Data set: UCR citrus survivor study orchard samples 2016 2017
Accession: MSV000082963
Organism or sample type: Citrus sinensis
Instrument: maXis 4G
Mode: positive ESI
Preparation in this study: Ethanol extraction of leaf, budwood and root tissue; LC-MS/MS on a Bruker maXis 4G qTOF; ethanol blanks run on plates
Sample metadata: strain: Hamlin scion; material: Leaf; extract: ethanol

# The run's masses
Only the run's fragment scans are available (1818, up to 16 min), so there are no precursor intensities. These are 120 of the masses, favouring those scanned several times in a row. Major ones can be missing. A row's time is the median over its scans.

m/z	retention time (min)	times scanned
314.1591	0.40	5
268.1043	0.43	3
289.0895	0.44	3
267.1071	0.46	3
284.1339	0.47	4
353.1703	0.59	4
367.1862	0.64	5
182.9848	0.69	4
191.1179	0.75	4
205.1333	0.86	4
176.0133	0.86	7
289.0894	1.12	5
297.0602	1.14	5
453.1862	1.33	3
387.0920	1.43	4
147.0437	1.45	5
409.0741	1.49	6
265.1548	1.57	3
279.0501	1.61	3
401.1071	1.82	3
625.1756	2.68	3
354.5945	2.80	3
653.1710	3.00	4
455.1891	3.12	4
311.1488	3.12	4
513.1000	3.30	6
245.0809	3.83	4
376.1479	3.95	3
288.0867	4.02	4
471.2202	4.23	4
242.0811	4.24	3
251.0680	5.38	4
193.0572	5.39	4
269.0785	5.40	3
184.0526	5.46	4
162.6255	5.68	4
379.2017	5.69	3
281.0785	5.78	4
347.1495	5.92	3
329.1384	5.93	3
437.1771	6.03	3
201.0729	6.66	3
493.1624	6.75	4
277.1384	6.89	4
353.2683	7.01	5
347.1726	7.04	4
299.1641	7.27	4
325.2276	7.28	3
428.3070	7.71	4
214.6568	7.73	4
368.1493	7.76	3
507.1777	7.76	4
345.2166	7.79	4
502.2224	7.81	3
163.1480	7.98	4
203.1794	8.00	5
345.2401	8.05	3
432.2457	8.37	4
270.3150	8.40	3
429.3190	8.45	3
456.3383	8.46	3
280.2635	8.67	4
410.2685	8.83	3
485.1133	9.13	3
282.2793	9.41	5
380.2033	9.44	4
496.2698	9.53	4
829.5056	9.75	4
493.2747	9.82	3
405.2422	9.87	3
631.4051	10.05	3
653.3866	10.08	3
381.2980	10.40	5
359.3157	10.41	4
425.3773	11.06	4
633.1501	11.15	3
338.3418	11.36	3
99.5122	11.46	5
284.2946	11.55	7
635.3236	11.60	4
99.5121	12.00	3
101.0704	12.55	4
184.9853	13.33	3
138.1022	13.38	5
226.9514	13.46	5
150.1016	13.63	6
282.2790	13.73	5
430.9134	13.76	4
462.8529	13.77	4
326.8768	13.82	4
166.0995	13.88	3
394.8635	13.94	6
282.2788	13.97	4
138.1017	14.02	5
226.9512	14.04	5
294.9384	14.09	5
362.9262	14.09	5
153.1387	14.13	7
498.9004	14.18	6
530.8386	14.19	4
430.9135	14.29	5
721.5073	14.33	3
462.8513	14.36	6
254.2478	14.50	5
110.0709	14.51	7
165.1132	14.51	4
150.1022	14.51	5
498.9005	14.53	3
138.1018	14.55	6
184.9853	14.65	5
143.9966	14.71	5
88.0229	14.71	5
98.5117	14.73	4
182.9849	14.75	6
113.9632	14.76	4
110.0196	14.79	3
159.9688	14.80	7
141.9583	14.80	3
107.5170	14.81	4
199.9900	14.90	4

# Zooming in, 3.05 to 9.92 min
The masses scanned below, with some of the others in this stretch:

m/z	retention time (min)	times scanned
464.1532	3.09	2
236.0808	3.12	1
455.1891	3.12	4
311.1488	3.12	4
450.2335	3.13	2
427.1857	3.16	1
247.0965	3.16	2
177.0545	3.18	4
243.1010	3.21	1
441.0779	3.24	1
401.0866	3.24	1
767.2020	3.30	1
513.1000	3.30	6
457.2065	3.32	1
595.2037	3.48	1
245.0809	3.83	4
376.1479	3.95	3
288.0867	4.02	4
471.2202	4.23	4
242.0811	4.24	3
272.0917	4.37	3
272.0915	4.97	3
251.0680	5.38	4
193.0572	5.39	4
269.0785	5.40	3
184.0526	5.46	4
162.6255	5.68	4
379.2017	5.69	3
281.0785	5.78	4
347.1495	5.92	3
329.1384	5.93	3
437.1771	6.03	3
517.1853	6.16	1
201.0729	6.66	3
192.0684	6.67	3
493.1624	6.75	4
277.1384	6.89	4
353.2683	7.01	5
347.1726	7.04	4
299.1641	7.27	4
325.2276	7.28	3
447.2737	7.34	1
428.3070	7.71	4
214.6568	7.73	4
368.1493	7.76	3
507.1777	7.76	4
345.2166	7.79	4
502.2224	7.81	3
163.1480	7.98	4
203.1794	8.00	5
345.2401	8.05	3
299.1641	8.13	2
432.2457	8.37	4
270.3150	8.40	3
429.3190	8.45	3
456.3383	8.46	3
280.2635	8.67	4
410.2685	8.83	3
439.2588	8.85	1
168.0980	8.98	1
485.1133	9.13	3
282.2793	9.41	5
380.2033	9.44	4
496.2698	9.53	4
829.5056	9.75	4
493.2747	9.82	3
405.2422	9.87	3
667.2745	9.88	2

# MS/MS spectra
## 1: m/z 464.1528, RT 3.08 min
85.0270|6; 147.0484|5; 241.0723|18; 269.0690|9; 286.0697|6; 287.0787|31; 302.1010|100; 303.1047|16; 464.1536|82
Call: Ion C22H26NO10+, likely [M+H]+ of C22H25NO10; structure open. Class: Quinolines and derivatives.

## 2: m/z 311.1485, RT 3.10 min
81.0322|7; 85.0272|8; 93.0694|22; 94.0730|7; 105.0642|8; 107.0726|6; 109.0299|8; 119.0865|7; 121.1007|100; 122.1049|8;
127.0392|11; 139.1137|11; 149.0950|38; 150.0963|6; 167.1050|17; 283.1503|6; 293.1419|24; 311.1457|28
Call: Losses from the precursor: C6H10O5 to 149.0950. Ion C16H23O6+, likely [M+H]+ of C16H22O6; structure open. This scan alone may not settle the call.

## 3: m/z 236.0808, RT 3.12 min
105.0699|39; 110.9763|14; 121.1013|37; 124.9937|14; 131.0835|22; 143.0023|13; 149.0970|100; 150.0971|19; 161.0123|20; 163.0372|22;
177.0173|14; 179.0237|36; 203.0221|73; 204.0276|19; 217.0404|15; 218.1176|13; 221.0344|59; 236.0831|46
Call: Low-mass fragments fit 105.0699 C8H9+. Formula: undetermined. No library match.

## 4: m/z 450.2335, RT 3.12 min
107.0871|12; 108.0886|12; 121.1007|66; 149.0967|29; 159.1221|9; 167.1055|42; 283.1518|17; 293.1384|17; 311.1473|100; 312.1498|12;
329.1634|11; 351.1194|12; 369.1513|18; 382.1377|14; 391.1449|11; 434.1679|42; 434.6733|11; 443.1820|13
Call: Ion formula probably C20H36NO10+. This ion alone may not settle the call. Much of the strong signal is not assigned to this ion.

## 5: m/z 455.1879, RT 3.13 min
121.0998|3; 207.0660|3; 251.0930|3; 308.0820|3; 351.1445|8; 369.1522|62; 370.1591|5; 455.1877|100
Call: Ion C20H32NaO10+, likely [M+Na]+ of C20H32O10; structure open. This scan alone may not settle the call.

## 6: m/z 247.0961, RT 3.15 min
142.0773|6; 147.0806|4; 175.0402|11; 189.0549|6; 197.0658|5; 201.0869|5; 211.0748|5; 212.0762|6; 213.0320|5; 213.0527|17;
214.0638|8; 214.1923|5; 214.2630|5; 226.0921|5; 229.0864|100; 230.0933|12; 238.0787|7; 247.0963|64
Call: Losses from the precursor: H2O to 229.0864. Ion C14H15O4+, likely [M+H]+ of C14H14O4; structure open. This scan alone may not settle the call.
Chance of each structure for C14H14O4 [M+H]+:
- Aegelinol, CC1(C)Oc2cc3oc(=O)ccc3cc2CC1O: 0.10
- Marmesin, CC(C)(O)C1Cc2cc3ccc(=O)oc3cc2O1: 0.04
- CC1(C)Oc2c(ccc3oc(=O)ccc23)CC1O: 0.03
- none of these: 0.83

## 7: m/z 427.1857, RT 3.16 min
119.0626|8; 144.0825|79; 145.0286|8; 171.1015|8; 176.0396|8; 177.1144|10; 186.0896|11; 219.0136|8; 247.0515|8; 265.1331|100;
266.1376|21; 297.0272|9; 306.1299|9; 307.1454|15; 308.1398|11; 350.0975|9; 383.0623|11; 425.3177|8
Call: Losses from the precursor: C6H10O5 to 265.1331. Ion formula probably C23H27N2O6+.

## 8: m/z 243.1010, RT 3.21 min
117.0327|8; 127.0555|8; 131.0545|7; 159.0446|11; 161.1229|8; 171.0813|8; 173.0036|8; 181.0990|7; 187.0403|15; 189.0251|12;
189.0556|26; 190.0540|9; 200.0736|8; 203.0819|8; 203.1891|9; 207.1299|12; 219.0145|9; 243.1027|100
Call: The ion is C15H15O3+. This scan alone may not settle the call.

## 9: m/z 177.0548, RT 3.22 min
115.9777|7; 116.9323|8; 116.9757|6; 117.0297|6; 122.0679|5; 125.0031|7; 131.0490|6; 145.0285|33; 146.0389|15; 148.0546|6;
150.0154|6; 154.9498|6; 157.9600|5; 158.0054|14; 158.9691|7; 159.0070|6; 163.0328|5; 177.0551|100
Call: Losses from the precursor: CH4O to 145.0285, CH2O2 to 131.0490. Ion C10H9O3+, likely [M+H]+ of C10H8O3; structure open.

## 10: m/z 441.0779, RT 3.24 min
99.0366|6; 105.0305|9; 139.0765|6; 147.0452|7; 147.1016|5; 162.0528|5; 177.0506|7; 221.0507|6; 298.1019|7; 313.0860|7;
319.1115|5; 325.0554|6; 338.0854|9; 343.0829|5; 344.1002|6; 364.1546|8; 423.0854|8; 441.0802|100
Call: Ion formula probably C20H18NaO10+. This ion alone may not settle the call.

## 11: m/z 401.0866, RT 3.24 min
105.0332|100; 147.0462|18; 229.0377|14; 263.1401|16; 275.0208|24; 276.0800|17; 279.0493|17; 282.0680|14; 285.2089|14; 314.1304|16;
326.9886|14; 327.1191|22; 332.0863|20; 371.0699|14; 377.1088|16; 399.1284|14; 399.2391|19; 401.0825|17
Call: Ion formula probably C20H17O9+. This ion alone may not settle the call. Much of the strong signal is not assigned to this ion.

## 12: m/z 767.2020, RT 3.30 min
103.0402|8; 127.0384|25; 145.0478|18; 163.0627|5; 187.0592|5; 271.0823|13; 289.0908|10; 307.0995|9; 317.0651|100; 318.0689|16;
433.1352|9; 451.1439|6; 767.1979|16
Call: Ion C34H39O20+, likely [M+H]+ of C34H38O20; structure open.
Chance of each structure for C34H38O20 [M+H]+:
- COc1cc(-c2oc3cc(O)cc(O)c3c(=O)c2OC2OC(COC(=O)CC(C)(O)CC(=O)O)C(O)C(O)C2OC2OC(C)C(=O)C(O)C2O)ccc1O (in silico): 0.11
- none of these: 0.89

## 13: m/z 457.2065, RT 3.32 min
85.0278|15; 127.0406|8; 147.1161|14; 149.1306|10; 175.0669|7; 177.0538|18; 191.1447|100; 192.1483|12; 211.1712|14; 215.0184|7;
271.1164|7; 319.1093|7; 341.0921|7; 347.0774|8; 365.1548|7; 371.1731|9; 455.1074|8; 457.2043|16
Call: Ion formula probably C22H33O10+.

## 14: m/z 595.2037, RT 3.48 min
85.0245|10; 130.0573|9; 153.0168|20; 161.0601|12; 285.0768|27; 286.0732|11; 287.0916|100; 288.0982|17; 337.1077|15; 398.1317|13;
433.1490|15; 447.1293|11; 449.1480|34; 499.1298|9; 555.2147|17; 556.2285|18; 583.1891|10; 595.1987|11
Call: The ion is C28H35O14+. Class: Flavonoids.

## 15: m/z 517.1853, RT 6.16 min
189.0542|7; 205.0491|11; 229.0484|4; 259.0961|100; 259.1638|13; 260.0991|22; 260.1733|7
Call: The ion is C30H29O8+.

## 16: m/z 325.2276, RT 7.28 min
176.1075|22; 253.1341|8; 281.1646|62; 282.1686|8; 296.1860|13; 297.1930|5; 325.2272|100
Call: The ion is C21H29N2O+. Class: Benzene and substituted derivatives.

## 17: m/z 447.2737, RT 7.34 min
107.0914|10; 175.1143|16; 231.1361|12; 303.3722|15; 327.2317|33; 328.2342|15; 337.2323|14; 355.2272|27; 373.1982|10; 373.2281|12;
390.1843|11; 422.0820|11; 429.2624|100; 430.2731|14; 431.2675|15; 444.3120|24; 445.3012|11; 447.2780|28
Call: Losses from the precursor: H2O to 429.2624. Ion formula probably C26H39O6+.

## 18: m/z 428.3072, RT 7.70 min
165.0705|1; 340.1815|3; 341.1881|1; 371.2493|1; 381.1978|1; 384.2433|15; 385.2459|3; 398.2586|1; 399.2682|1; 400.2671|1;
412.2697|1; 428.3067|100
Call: The ion is C29H38N3+.
Chance of each structure for C29H38N3 [M]+:
- CCNc1ccc(C(=C2C=CC(=[N+](CC)CC)C=C2)c2ccc(N(CC)CC)cc2)cc1: 0.07
- CCN(CC)c1ccc(C(=C2C=CC(=[N+](C)C)C=C2)c2ccc(N(CC)CC)cc2)cc1: 0.06
- none of these: 0.87

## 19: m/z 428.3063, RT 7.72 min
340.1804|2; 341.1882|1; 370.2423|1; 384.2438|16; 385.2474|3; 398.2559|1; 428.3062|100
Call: The ion is C29H38N3+.
Chance of each structure for C29H38N3 [M]+:
- CCNc1ccc(C(=C2C=CC(=[N+](CC)CC)C=C2)c2ccc(N(CC)CC)cc2)cc1: 0.07
- CCN(CC)c1ccc(C(=C2C=CC(=[N+](C)C)C=C2)c2ccc(N(CC)CC)cc2)cc1: 0.06
- none of these: 0.87

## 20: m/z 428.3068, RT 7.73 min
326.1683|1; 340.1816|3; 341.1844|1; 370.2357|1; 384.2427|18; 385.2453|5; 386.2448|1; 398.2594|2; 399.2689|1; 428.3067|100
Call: The ion is C29H38N3+.
Chance of each structure for C29H38N3 [M]+:
- CCNc1ccc(C(=C2C=CC(=[N+](CC)CC)C=C2)c2ccc(N(CC)CC)cc2)cc1: 0.07
- CCN(CC)c1ccc(C(=C2C=CC(=[N+](C)C)C=C2)c2ccc(N(CC)CC)cc2)cc1: 0.06
- none of these: 0.87

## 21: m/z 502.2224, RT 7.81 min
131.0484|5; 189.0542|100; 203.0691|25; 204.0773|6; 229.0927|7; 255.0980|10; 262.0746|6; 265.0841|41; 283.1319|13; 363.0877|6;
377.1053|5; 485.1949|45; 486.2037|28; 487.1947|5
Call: Ion C30H32NO6+, likely [M+NH4]+ of C30H28O6; structure open.

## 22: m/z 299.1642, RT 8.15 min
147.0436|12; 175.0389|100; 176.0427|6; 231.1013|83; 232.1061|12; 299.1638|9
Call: Ion C19H23O3+, likely [M+H]+ of C19H22O3; structure open.
Chance of each structure for C19H22O3 [M+H]+:
- 8-(3',3'-dimethylallyl)-7-(3',3'-dimethylallyloxy)coumarin, CC(C)=CCOc1ccc2ccc(=O)oc2c1CC=C(C)C: 0.31
- 7-(3-methylbut-2-enoxy)-6-(3-methylbut-2-enyl)chromen-2-one, CC(C)=CCOc1cc2oc(=O)ccc2cc1CC=C(C)C: 0.04
- none of these: 0.65

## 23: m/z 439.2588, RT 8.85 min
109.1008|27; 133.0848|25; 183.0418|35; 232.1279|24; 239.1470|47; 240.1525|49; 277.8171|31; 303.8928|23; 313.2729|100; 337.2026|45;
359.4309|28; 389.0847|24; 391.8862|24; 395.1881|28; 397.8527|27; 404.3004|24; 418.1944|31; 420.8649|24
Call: Low-mass fragments fit 109.1008 C8H13+. Formula: undetermined. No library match.

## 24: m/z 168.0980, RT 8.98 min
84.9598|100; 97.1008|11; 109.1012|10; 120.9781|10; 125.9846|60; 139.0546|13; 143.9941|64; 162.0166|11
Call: Low-mass fragments fit 109.1012 C8H13+, 97.1008 C7H13+. Formula: undetermined. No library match.

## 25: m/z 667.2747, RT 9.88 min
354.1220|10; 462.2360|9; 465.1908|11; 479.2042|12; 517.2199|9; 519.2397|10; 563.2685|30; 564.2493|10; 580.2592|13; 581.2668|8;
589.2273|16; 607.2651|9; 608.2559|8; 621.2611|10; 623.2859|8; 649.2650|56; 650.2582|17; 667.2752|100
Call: C36H34F3N8O2+ fits the precursor's mass; [M+H]+ of C36H33F3N8O2. Structure not assigned.

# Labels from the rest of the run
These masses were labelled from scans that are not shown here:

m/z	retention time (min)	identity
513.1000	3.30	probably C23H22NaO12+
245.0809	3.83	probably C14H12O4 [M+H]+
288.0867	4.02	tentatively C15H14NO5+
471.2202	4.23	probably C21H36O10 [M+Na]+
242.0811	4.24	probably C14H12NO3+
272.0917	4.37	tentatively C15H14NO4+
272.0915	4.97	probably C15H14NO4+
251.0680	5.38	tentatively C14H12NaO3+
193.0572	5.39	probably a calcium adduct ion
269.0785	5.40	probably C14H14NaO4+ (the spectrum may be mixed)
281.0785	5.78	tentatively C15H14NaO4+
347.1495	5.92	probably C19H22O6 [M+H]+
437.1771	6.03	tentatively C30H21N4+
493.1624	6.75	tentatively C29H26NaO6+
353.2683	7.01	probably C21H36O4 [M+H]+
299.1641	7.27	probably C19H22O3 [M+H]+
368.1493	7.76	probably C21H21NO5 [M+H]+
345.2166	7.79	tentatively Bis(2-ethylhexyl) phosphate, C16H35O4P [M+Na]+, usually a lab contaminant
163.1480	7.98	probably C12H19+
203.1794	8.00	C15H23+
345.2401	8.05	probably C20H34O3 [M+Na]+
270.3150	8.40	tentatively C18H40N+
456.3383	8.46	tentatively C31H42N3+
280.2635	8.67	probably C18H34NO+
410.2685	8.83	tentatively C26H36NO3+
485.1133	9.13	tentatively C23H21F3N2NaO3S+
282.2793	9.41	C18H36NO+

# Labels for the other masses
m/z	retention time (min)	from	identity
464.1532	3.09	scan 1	probably C22H25NO10 [M+H]+
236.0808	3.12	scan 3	no label
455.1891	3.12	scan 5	probably C20H32O10 [M+Na]+
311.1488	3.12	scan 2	probably C16H22O6 [M+H]+
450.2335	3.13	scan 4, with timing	probably [M+NH4]+ of the molecule that gives 455.1891 (C20H32O10)
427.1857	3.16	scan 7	tentatively C23H27N2O6+
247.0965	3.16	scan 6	probably C14H14O4 [M+H]+
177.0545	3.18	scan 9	probably C10H8O3 [M+H]+
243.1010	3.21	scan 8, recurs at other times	probably C15H15O3+ (perhaps background, or a peak's tail)
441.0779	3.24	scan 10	tentatively C20H18NaO10+
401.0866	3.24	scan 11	tentatively C20H17O9+ (the spectrum may be mixed)
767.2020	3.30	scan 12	probably C34H38O20 [M+H]+
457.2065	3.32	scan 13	tentatively C22H33O10+
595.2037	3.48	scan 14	C28H35O14+
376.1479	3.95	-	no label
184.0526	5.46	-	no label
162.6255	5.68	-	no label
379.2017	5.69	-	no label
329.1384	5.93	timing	probably [M+H-H2O]+ of the molecule that gives 347.1495 (C19H22O6)
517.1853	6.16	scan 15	C30H29O8+
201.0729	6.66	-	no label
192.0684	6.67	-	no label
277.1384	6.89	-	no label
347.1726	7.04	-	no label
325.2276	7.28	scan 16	C21H29N2O+
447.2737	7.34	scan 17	tentatively C26H39O6+
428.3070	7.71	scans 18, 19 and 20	C29H38N3+
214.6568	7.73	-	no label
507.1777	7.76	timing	probably [M+Na]+ of the molecule that gives 502.2224 (C30H28O6)
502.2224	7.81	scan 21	probably C30H28O6 [M+NH4]+
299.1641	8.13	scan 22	probably C19H22O3 [M+H]+
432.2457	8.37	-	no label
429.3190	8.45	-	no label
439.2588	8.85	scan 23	no label
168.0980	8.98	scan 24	no label
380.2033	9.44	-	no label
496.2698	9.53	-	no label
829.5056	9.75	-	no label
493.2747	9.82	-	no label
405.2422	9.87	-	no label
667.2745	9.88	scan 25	probably C36H33F3N8O2 [M+H]+

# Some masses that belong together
- At 3.12 min, 2 masses probably come from one molecule, C20H32O10: 455.1891 [M+Na]+ and 450.2335 [M+NH4]+.
- At 5.92 min, 2 masses probably come from one molecule, C19H22O6: 347.1495 [M+H]+ and 329.1384 [M+H-H2O]+.
- At 7.81 min, 2 masses probably come from one molecule, C30H28O6: 502.2224 [M+NH4]+ and 507.1777 [M+Na]+.